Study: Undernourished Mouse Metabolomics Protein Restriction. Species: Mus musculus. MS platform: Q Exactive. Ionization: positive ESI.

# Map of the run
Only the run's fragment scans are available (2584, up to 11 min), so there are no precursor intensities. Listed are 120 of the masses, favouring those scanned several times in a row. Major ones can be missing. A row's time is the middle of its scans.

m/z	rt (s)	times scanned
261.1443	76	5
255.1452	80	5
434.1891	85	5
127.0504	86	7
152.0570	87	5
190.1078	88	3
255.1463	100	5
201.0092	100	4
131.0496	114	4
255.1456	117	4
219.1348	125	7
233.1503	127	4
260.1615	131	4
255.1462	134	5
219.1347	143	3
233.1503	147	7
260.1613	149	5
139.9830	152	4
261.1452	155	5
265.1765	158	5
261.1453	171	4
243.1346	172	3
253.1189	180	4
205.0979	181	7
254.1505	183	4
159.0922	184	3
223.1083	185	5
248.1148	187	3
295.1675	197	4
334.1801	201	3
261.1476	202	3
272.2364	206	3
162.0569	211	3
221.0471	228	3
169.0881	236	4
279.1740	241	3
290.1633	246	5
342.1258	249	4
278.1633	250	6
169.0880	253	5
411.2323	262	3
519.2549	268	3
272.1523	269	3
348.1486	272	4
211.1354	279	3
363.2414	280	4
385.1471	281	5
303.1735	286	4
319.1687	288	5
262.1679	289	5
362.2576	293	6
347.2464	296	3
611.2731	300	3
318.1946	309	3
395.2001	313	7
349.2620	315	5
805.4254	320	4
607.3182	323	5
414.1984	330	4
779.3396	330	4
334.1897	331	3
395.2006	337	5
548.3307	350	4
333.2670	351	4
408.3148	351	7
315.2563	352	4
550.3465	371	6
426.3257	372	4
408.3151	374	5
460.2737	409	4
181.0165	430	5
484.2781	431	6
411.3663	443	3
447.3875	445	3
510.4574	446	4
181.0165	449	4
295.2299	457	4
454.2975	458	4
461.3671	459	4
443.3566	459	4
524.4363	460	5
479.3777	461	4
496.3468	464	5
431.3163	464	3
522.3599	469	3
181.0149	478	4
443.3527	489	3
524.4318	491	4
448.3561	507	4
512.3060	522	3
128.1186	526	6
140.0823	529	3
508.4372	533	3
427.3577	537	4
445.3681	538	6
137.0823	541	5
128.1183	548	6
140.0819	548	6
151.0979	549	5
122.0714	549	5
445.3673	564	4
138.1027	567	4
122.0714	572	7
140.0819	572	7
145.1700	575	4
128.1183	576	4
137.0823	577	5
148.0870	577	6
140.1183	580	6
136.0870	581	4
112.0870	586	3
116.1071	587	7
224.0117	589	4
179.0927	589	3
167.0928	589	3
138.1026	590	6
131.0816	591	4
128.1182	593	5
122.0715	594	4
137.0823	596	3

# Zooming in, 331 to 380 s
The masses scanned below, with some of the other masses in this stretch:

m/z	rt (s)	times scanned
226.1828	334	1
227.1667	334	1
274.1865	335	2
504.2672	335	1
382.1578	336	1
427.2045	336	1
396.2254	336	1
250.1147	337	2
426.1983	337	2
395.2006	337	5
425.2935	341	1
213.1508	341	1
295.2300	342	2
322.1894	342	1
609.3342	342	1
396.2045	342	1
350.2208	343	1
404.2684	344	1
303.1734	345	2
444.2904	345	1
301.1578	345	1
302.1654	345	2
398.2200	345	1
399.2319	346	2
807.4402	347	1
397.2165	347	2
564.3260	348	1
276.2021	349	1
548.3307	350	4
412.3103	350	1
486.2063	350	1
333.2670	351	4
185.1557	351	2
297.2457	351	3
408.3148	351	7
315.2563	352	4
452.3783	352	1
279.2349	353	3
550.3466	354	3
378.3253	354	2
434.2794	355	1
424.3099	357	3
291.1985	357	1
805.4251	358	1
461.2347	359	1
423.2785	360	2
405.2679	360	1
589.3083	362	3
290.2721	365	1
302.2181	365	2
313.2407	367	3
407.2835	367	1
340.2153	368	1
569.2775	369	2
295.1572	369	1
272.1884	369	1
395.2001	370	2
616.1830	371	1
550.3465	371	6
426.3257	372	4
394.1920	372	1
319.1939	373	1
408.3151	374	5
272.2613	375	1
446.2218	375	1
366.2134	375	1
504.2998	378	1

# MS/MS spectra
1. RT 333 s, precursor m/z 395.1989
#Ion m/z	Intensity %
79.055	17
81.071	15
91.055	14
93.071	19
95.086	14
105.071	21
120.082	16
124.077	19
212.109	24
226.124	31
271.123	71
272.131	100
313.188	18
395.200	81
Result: Best ion formula, uncertain: C23H27N2O4+. This scan alone may not settle the call. Confidence 0.90.

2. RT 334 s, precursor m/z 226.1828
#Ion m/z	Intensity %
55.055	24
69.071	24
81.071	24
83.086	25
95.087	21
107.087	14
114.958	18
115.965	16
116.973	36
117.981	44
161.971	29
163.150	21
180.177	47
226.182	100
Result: The ion is C13H24NO2+. This scan alone may not settle the call. Confidence 0.98.

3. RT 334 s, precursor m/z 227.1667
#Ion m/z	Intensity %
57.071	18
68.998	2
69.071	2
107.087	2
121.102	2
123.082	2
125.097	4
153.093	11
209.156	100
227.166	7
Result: The ion is C13H23O3+. This scan alone may not settle the call. Confidence 0.96.

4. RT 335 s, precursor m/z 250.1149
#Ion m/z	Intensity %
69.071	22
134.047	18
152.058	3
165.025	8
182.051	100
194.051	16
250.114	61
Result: Best ion formula, uncertain: C11H16N5S+. This scan alone may not settle the call. Confidence 0.64.
Ranked candidates for C11H15N5S [M+H]+:
  N-(3-methylbut-2-enyl)-2-methylsulfanyl-7H-purin-6-amine, CSc1nc(NCC=C(C)C)c2[nH]cnc2n1, p=0.28
  something else, p=0.72

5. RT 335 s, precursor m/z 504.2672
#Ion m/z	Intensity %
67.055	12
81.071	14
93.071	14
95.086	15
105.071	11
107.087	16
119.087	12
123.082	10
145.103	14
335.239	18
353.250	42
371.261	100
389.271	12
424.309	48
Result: The ion is C24H42NO8S+. Confidence 0.94. Likely class: Steroids and steroid derivatives.

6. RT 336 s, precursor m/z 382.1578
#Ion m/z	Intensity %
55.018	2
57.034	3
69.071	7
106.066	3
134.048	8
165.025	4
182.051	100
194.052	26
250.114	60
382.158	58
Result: Likely CSc1nc(NCC=C(C)C)c2ncn(C3OC(CO)C(O)C3O)c2n1 (C16H23N5O4S, [M+H]+). Confidence 0.78. Likely class: Purine nucleosides.
Ranked candidates for C16H23N5O4S [M+H]+:
  CSc1nc(NCC=C(C)C)c2ncn(C3OC(CO)C(O)C3O)c2n1, p=0.78
  something else, p=0.22

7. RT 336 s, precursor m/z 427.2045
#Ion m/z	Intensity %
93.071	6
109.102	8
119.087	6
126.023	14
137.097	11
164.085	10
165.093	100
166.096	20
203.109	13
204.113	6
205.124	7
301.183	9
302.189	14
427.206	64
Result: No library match. Formula: undetermined. Small ions: 109.102 C8H13+, 93.071 C7H9+.

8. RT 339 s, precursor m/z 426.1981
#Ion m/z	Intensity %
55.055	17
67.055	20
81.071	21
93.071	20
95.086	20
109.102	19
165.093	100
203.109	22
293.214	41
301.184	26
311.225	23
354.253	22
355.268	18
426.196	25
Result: Best ion formula, uncertain: C21H32NO6S+. This scan alone may not settle the call. Confidence 0.72.

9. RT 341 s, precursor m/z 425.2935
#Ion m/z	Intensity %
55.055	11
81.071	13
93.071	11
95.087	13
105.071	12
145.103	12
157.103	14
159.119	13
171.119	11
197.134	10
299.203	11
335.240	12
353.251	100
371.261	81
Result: Likely formula C24H40O6 ([M+H]+, ion C24H41O6+). Confidence 0.82. Likely class: Steroids and steroid derivatives. This scan alone may not settle the call.
Ranked candidates for C24H40O6 [M+H]+:
  CC(CCC(=O)O)C1CCC2C3C(O)C(O)C4CC(O)CCC4(C)C3CC(O)C12C, p=0.14
  CC(CCC(=O)O)C1(O)CCC2C3C(O)CC4CC(O)CCC4(C)C3CC(O)C21C, p=0.10
  CC(CCC(=O)O)C1C(O)CC2C3C(O)CC4CC(O)CCC4(C)C3CC(O)C21C, p=0.07
  1beta-Hydroxycholic acid, CC(CCC(=O)O)C1CCC2C3C(O)CC4CC(O)CC(O)C4(C)C3CC(O)C12C, p=0.06
  something else, p=0.63

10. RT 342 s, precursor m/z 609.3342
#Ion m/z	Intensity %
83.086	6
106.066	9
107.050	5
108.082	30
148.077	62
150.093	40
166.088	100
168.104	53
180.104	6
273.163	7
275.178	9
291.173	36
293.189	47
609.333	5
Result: Likely formula C33H44N4O7 ([M+H]+, ion C33H45N4O7+). Confidence 0.90. Likely class: Tetrapyrroles and derivatives. This scan alone may not settle the call.

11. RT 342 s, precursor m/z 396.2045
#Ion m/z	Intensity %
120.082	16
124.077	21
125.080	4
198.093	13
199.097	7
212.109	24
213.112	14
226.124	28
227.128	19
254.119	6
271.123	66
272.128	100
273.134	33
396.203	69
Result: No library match. Formula: undetermined.

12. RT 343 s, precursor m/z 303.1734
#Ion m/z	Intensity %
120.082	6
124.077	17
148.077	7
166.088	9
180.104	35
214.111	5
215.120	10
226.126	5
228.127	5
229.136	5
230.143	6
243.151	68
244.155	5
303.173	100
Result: Best ion formula, uncertain: C17H23N2O3+. This scan alone may not settle the call. Confidence 0.68.

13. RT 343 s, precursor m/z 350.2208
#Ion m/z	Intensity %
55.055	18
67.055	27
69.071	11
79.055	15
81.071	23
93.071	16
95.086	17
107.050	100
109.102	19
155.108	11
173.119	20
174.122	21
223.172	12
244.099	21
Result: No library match. Candidate ion formulas, none certain: C16H32NO7+ 0.15. Small ions: 109.102 C8H13+, 95.086 C7H11+, 81.071 C6H9+, 67.055 C5H7+, 55.055 C4H7+.

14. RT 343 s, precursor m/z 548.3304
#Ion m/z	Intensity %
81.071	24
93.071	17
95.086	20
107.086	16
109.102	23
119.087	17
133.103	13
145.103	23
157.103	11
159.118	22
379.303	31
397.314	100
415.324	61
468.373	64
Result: The ion is C27H50NO8S+. This scan alone may not settle the call. Confidence 0.98.

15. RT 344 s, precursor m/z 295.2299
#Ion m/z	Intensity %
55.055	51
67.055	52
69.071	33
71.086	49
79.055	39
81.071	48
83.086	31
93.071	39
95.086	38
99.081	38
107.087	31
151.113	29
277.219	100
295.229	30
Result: Likely formula C18H30O3 ([M+H]+, ion C18H31O3+). Confidence 0.84. Likely class: Fatty Acyls.

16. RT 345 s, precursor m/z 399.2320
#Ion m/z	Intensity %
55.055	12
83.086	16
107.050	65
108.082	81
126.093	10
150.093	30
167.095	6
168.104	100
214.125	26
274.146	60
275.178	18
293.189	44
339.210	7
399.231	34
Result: Likely formula C23H30N2O4 ([M+H]+, ion C23H31N2O4+). This scan alone may not settle the call. Confidence 0.74.

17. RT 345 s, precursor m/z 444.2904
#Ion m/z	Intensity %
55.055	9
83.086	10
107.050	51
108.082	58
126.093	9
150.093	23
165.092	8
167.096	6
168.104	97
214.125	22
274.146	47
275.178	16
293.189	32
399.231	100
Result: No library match. Candidate ion formulas, none certain: C30H38NO2+ 0.55; C22H42N3O4S+ 0.15. Losses from the precursor: C2H7N to 399.231. Small ions: 108.082 C7H10N+, 83.086 C6H11+, 55.055 C4H7+.

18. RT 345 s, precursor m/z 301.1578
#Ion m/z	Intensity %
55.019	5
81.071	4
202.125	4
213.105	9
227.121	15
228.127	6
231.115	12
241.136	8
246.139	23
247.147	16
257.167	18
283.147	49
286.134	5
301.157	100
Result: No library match. Candidate ion formulas, none certain: C15H26O4P+ 0.66; C17H21N2O3+ 0.22. If right, neutral C15H25O4P, [M+H]+. Assuming C15H26O4P+: peaks explained: 283.147 C15H24O3P+, 247.147 C12H24O3P+, 231.115 C11H20O3P+, 81.071 C6H9+, 55.019 C3H3O+. Losses from the precursor: H2O to 283.147, CO2 to 257.167, C2H4O2 to 241.136.

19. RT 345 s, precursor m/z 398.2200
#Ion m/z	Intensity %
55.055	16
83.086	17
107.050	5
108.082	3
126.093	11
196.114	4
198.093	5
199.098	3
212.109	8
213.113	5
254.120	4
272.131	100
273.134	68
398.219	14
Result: Best ion formula, uncertain: C23H29N2O4+. The selected precursor is its M+1 isotope peak. Confidence 0.84.

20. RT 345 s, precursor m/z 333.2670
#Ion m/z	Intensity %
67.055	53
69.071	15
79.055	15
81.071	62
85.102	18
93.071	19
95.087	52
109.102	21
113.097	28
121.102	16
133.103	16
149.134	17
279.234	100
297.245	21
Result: Best ion formula, uncertain: C18H37O5+. This ion alone may not settle the call. Confidence 0.89.

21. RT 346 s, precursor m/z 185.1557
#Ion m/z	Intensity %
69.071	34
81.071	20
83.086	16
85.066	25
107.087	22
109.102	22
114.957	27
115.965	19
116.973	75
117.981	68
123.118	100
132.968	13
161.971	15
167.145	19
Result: Likely formula C11H20O2 ([M+H]+, ion C11H21O2+). Confidence 0.85.

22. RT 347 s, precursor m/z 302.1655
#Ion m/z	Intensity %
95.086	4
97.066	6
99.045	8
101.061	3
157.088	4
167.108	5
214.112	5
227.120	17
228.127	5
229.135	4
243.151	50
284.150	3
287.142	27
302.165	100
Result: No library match. Formula: undetermined. Small ions: 95.086 C7H11+.

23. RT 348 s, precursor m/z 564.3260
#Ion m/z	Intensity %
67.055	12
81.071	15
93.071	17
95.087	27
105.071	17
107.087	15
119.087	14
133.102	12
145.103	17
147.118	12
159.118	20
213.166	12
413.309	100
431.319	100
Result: Likely formula C27H46O9S ([M+NH4]+, ion C27H50NO9S+). Confidence 0.98. Likely class: Steroids and steroid derivatives.

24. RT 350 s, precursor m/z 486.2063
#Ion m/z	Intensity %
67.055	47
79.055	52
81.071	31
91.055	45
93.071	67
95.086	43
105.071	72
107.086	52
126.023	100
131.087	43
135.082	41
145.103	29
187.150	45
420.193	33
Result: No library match. Candidate ion formulas, none certain: C19H37NO11P+ 0.37. Small ions: 107.086 C8H11+, 95.086 C7H11+, 93.071 C7H9+, 79.055 C6H7+, 67.055 C5H7+.

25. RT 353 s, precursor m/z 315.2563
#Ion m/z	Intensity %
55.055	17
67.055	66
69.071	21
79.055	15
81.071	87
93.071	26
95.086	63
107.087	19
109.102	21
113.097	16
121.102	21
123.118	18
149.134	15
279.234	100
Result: The ion is C18H35O4+. This ion alone may not settle the call. Confidence 0.92.

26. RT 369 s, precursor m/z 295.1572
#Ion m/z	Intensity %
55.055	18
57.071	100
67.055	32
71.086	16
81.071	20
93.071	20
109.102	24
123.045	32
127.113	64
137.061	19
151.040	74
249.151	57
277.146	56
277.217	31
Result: Fragments: 151.040 C8H7O3+, 57.071 C4H9+. Likely formula C16H22O5 ([M+H]+, ion C16H23O5+). Confidence 0.95.
Ranked candidates for C16H22O5 [M+H]+:
  Cytosporone A, CCCCCCCC(=O)c1c(O)cc(O)cc1CC(=O)O, p=0.47
  something else, p=0.53

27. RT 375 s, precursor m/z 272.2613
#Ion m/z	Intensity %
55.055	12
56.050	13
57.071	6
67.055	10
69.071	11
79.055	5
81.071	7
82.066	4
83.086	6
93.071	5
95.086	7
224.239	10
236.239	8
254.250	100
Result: Likely formula C16H33NO2 ([M+H]+, ion C16H34NO2+). This scan alone may not settle the call. Confidence 0.77.
Ranked candidates for C16H33NO2 [M+H]+:
  3-dehydrohexadecasphinganine, CCCCCCCCCCCCCC(=O)C(N)CO, p=0.10
  CCCCCCCCCCC1CCC(O)C(CO)N1 (in silico), p=0.05
  2-dodecyl-4-(hydroxymethyl)azetidin-3-ol, CCCCCCCCCCCCC1NC(CO)C1O, p=0.04
  something else, p=0.81

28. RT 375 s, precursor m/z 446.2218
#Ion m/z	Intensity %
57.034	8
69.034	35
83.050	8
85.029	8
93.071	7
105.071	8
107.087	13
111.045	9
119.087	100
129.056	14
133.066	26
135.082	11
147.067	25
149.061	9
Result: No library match. Candidate ion formulas, none certain: C21H36NO7S+ 0.42; C17H36NO12+ 0.08. Small ions: 107.087 C8H11+, 93.071 C7H9+, 85.029 C4H5O2+, 57.034 C3H5O+.

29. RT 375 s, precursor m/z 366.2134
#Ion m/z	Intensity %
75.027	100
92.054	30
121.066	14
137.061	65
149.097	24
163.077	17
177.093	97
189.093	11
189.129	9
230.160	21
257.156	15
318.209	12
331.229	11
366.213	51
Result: Likely formula C20H31NO3S ([M+H]+, ion C20H32NO3S+). This scan alone may not settle the call. Confidence 0.83.
Ranked candidates for C20H31NO3S [M+H]+:
  CSCCNC(=O)C(C)CCCC1(C)CCc2cc(O)cc(C)c2O1 (in silico), p=0.13
  something else, p=0.87

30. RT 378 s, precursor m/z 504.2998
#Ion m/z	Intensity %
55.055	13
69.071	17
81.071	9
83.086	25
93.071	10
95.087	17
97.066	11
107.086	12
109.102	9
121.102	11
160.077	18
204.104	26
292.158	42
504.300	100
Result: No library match. Candidate ion formulas, none certain: C25H46NO7S+ 0.30; C28H42NO7+ 0.14. Small ions: 107.086 C8H11+, 95.087 C7H11+, 83.086 C6H11+, 69.071 C5H9+, 55.055 C4H7+.

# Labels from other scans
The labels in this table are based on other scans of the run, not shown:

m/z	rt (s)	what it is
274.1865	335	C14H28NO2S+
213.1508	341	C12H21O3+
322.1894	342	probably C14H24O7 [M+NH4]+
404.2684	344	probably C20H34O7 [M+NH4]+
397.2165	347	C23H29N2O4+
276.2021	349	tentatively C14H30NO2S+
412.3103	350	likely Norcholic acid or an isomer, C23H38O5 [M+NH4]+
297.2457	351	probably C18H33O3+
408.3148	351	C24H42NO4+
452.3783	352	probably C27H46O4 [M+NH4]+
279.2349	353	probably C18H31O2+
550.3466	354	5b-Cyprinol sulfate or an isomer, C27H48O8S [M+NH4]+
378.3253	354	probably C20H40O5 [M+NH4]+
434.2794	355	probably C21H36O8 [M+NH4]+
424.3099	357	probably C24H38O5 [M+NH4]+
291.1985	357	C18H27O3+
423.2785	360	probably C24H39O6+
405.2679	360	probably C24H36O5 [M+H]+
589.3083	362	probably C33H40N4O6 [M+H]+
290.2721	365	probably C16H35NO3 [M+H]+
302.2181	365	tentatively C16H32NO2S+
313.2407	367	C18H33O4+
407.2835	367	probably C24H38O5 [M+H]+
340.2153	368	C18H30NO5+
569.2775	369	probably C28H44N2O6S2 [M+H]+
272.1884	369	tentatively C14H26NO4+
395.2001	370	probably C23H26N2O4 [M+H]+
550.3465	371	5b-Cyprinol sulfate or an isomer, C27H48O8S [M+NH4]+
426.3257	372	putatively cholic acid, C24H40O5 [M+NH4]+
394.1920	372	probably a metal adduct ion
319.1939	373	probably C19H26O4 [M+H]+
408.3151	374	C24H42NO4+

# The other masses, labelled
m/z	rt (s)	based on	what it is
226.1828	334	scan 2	probably C13H24NO2+
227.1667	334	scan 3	probably C13H23O3+
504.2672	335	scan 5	C24H42NO8S+
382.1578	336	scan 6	likely CSc1nc(NCC=C(C)C)c2ncn(C3OC(CO)C(O)C3O)c2n1, C16H23N5O4S [M+H]+
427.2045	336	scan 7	unassigned
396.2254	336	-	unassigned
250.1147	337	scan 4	tentatively C11H16N5S+
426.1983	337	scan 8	tentatively C21H32NO6S+
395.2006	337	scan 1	tentatively C23H27N2O4+
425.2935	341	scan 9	probably C24H40O6 [M+H]+
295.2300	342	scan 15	probably C18H30O3 [M+H]+
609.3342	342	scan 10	probably C33H44N4O7 [M+H]+
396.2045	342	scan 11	unassigned
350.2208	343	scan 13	unassigned
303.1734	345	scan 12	tentatively C17H23N2O3+
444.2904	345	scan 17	unassigned
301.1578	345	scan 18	unassigned
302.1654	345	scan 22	unassigned
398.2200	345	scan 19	perhaps an isotope peak of C23H29N2O4+
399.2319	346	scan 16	probably C23H30N2O4 [M+H]+
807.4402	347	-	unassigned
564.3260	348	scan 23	probably C27H46O9S [M+NH4]+
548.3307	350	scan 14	probably C27H50NO8S+
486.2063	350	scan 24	unassigned
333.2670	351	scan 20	tentatively C18H37O5+
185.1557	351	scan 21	probably C11H20O2 [M+H]+
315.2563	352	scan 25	probably C18H35O4+
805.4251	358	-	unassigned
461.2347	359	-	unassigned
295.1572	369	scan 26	probably C16H22O5 [M+H]+
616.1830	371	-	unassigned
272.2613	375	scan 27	probably C16H33NO2 [M+H]+
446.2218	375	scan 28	unassigned
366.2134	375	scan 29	probably C20H31NO3S [M+H]+
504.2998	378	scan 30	unassigned